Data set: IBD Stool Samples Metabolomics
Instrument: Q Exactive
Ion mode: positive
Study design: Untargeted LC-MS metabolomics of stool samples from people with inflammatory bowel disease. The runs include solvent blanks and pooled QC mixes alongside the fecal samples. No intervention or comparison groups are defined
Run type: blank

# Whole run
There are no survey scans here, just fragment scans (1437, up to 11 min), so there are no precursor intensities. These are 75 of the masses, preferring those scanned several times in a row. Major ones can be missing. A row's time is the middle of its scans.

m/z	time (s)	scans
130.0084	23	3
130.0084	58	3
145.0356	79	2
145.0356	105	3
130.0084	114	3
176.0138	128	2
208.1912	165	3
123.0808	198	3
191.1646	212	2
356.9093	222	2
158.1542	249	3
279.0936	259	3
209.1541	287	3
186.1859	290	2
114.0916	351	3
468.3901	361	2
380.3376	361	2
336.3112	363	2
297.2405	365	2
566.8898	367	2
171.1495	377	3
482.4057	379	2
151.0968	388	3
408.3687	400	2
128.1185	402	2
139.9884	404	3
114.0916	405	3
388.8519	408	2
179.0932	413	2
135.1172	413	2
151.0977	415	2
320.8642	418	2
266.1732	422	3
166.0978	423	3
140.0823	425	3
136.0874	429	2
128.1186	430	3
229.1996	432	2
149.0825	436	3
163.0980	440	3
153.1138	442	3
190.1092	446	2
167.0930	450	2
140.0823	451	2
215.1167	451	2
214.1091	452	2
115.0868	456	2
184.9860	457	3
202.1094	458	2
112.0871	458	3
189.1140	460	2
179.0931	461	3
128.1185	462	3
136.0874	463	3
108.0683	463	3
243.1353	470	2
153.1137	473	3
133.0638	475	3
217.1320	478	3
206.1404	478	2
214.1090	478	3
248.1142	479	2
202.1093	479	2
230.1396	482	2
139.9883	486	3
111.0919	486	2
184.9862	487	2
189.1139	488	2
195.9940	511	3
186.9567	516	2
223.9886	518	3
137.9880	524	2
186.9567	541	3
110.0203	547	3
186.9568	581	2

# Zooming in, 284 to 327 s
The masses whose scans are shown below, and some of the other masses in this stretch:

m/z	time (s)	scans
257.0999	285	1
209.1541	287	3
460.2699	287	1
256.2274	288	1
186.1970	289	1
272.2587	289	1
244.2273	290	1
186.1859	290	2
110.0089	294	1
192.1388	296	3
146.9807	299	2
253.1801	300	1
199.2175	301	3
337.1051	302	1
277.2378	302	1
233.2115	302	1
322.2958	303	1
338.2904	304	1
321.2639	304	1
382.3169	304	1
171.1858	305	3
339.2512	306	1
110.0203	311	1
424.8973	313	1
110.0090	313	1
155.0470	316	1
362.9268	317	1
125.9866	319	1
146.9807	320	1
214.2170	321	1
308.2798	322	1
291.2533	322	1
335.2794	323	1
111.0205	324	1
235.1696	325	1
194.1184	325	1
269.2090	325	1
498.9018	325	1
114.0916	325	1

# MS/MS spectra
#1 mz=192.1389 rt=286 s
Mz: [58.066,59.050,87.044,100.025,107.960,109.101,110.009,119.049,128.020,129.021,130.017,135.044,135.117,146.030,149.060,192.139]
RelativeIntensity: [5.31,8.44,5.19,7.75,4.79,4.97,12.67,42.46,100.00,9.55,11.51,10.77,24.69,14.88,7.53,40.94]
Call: Best ion formula, uncertain: C12H18NO+. Some main peaks are unassigned, so the spectrum may be mixed.

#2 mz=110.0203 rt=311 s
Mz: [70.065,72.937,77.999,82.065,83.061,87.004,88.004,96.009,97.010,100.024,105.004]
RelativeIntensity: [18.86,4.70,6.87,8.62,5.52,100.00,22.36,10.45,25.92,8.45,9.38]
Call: Likely inorganic or metal-containing ion.

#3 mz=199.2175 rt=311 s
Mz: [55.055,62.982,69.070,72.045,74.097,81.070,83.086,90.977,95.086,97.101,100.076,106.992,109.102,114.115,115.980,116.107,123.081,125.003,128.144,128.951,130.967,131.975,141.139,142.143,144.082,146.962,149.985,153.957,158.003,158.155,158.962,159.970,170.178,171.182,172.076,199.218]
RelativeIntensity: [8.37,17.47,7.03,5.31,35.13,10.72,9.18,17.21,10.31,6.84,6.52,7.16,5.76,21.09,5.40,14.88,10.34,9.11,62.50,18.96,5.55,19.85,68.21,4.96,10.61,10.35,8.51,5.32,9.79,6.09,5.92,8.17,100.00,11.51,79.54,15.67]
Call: Low-mass fragments fit 141.139 C8H17N2+, 128.144 C8H18N+, 97.101 C7H13+, 83.086 C6H11+, 74.097 C4H12N+, 69.070 C5H9+, 55.055 C4H7+.

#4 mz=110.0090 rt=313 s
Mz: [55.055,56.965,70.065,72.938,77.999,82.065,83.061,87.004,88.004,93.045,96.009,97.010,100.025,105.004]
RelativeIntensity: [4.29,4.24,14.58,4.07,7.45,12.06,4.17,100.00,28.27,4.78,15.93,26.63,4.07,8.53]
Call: Reads as magnesium adduct ion (MgC3H4NO2+).

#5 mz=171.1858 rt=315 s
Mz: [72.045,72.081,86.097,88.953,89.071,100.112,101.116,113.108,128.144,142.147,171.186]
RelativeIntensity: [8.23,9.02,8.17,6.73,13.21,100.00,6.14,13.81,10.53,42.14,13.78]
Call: Likely formula C10H22N2 ([M+H]+, ion C10H23N2+).
Peaks: 171.186: precursor | 128.144: C8H18N+ (C2H5N lost) | 113.108: C6H13N2+ (C4H10 lost) | 100.112: C6H14N+ (C4H9N lost) | 86.097: C5H12N+ (C5H11N lost) | 72.081: C4H10N+ (C6H13N lost)
Candidates for C10H22N2 [M+H]+, with the chance of each: N,N,N',N'-tetraethylethene-1,2-diamine, CCN(C=CN(CC)CC)CC (0.17) | none of these (0.83)

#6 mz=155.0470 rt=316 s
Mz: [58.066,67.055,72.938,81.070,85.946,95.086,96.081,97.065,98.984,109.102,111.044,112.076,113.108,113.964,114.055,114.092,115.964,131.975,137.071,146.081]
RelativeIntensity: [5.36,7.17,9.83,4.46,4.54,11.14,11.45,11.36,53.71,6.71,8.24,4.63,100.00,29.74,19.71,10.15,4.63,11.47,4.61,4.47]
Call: Best ion formula, uncertain: C4H12O4P+. Some main peaks are unassigned, so the spectrum may be mixed.

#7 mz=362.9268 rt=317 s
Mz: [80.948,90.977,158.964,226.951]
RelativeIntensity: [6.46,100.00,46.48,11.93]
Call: Likely salt cluster ion.

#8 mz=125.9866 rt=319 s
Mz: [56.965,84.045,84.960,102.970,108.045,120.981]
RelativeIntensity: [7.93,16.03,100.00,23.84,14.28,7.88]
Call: Reads as calcium adduct ion (CaC3H4NO2+).

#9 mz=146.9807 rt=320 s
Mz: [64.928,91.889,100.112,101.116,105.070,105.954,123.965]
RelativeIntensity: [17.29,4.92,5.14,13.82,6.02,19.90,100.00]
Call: Likely inorganic or metal-containing ion.

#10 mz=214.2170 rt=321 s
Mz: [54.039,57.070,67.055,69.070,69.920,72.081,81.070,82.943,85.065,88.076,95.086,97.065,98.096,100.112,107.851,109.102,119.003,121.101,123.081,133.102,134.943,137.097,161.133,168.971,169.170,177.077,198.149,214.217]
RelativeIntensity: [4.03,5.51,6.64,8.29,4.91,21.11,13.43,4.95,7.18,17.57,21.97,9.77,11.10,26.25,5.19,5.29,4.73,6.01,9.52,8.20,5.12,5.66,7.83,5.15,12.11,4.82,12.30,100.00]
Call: Best ion formula, uncertain: C13H28NO+.
Peaks: 214.217: precursor | 109.102: C8H13+ | 100.112: C6H14N+ (C7H14O lost) | 98.096: C6H12N+ (C7H16O lost) | 97.065: C6H9O+ | 95.086: C7H11+ | 88.076: C4H10NO+ (C9H18 lost) | 85.065: C5H9O+ (C8H19N lost) | 81.070: C6H9+ | 72.081: C4H10N+ (C9H18O lost) | 69.070: C5H9+ (C8H19NO lost) | 67.055: C5H7+ | 57.070: C4H9+ (C9H19NO lost)
Candidates for C13H27NO [M+H]+, with the chance of each: Tridecanamide, CCCCCCCCCCCCC(N)=O (0.12) | 1-aminotridec-3-en-2-ol, CCCCCCCCCC=CC(O)CN (0.03) | none of these (0.85)

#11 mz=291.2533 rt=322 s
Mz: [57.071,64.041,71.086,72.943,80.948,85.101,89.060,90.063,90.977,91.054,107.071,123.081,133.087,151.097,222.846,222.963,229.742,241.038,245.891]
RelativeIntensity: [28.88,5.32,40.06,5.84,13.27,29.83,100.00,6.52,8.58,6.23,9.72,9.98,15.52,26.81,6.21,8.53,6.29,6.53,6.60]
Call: Likely 2-[2-(2-decoxyethoxy)ethoxy]ethanol, CCCCCCCCCCOCCOCCOCCO or a close isomer (C16H34O4, [M+H]+).
Peaks: 151.097: C6H15O4+ (C10H20 lost) | 123.081: C8H11O+ | 107.071: C4H11O3+ (C12H24O lost) | 91.054: C7H7+ | 85.101: C6H13+ | 71.086: C5H11+ | 57.071: C4H9+

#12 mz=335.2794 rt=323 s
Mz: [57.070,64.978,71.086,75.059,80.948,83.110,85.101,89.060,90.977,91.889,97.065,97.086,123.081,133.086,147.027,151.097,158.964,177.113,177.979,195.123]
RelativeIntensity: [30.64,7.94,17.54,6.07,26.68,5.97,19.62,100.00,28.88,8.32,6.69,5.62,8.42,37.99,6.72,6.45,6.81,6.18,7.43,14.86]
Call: [M+H]+ of C18H38O5; a weak lead is 2-[2-[2-(2-decoxyethoxy)ethoxy]ethoxy]ethanol, CCCCCCCCCCOCCOCCOCCOCCO or something close to it. Class: Organooxygen compounds.
Peaks: 195.123: C8H19O5+ (C10H20 lost) | 151.097: C6H15O4+ (C12H24O lost) | 123.081: C8H11O+ | 97.065: C6H9O+ | 85.101: C6H13+ | 71.086: C5H11+ | 57.070: C4H9+

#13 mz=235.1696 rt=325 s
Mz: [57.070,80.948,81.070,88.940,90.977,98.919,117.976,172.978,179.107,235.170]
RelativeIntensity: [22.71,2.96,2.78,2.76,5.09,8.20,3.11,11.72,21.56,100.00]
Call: Likely 3,5-Ditert-butyl-4-hydroxybenzaldehyde, CC(C)(C)c1cc(C=O)cc(C(C)(C)C)c1O (C15H22O2, [M+H]+).
Peaks: 235.170: precursor | 179.107: C11H15O2+ (C4H8 lost) | 81.070: C6H9+ (C9H14O2 lost) | 57.070: C4H9+ (C11H14O2 lost)
Candidates for C15H22O2 [M+H]+, with the chance of each: 3,5-Ditert-butyl-4-hydroxybenzaldehyde, CC(C)(C)c1cc(C=O)cc(C(C)(C)C)c1O (0.84) | 3,5-Di-tert-butylsalicylaldehyde, CC(C)(C)c1cc(C=O)c(O)c(C(C)(C)C)c1 (0.08) | none of these (0.08)

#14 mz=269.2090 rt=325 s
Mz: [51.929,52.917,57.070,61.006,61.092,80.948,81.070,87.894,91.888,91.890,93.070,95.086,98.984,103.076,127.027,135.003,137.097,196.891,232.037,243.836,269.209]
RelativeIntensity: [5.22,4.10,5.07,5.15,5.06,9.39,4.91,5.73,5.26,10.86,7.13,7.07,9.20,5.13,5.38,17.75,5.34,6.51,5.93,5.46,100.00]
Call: Composition C14H30NaO3+; not identified further. This ion alone may not settle the call.

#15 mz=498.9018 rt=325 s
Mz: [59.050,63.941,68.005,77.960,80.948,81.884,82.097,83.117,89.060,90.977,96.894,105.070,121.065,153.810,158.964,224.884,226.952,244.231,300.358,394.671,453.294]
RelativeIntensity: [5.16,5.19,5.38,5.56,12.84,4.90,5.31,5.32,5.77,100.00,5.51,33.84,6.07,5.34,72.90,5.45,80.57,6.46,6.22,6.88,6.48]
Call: Likely salt cluster ion.

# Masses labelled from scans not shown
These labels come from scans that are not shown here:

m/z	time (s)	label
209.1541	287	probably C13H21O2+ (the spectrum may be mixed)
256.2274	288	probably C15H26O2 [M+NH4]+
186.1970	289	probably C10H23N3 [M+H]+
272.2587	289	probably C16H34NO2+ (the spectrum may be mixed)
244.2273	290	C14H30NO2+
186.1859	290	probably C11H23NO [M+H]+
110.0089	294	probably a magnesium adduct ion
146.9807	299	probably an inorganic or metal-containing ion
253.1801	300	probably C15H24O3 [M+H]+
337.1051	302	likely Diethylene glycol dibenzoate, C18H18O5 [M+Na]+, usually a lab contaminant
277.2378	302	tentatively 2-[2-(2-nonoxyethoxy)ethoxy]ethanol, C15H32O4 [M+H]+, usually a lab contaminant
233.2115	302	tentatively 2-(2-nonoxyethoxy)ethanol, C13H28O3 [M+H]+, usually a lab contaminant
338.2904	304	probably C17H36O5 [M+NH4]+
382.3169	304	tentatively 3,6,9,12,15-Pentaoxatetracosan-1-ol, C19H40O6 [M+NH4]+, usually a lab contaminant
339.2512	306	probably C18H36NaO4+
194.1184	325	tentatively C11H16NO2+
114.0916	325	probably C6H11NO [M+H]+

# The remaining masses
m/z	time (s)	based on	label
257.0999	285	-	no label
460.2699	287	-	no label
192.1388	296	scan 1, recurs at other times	tentatively C12H18NO+ (the spectrum may be mixed) (perhaps background, or a peak's tail)
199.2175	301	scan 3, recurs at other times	no label (perhaps background, or a peak's tail)
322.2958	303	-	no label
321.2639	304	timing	probably [M+H]+ of the molecule that gives 338.2904 (C17H36O5)
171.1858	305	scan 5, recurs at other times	probably C10H22N2 [M+H]+ (perhaps background, or a peak's tail)
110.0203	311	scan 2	probably an inorganic or metal-containing ion
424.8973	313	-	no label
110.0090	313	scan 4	probably a magnesium adduct ion
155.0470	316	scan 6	tentatively C4H12O4P+ (the spectrum may be mixed)
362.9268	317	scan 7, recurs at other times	probably a salt cluster ion (perhaps background, or a peak's tail)
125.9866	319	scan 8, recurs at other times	probably a calcium adduct ion (perhaps background, or a peak's tail)
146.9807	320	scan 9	probably an inorganic or metal-containing ion
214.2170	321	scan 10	tentatively C13H28NO+
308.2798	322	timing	probably [M+NH4]+ of the molecule that gives 291.2533 (likely 2-[2-(2-decoxyethoxy)ethoxy]ethanol or an isomer), usually a lab contaminant
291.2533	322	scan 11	likely 2-[2-(2-decoxyethoxy)ethoxy]ethanol or an isomer, C16H34O4 [M+H]+, usually a lab contaminant
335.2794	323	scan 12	tentatively 2-[2-[2-(2-decoxyethoxy)ethoxy]ethoxy]ethanol or an isomer, C18H38O5 [M+H]+, usually a lab contaminant
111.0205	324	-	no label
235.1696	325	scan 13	likely 3,5-Ditert-butyl-4-hydroxybenzaldehyde, C15H22O2 [M+H]+, usually a lab contaminant
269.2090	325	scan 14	probably C14H30NaO3+
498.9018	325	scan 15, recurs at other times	probably a salt cluster ion (perhaps background, or a peak's tail)

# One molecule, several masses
- At 304 s, 2 masses probably come from one molecule, C17H36O5: 338.2904 [M+NH4]+ and 321.2639 [M+H]+.
- At 322 s, 2 masses probably come from one molecule, likely 2-[2-(2-decoxyethoxy)ethoxy]ethanol or an isomer (C16H34O4), usually a lab contaminant: 291.2533 [M+H]+ and 308.2798 [M+NH4]+.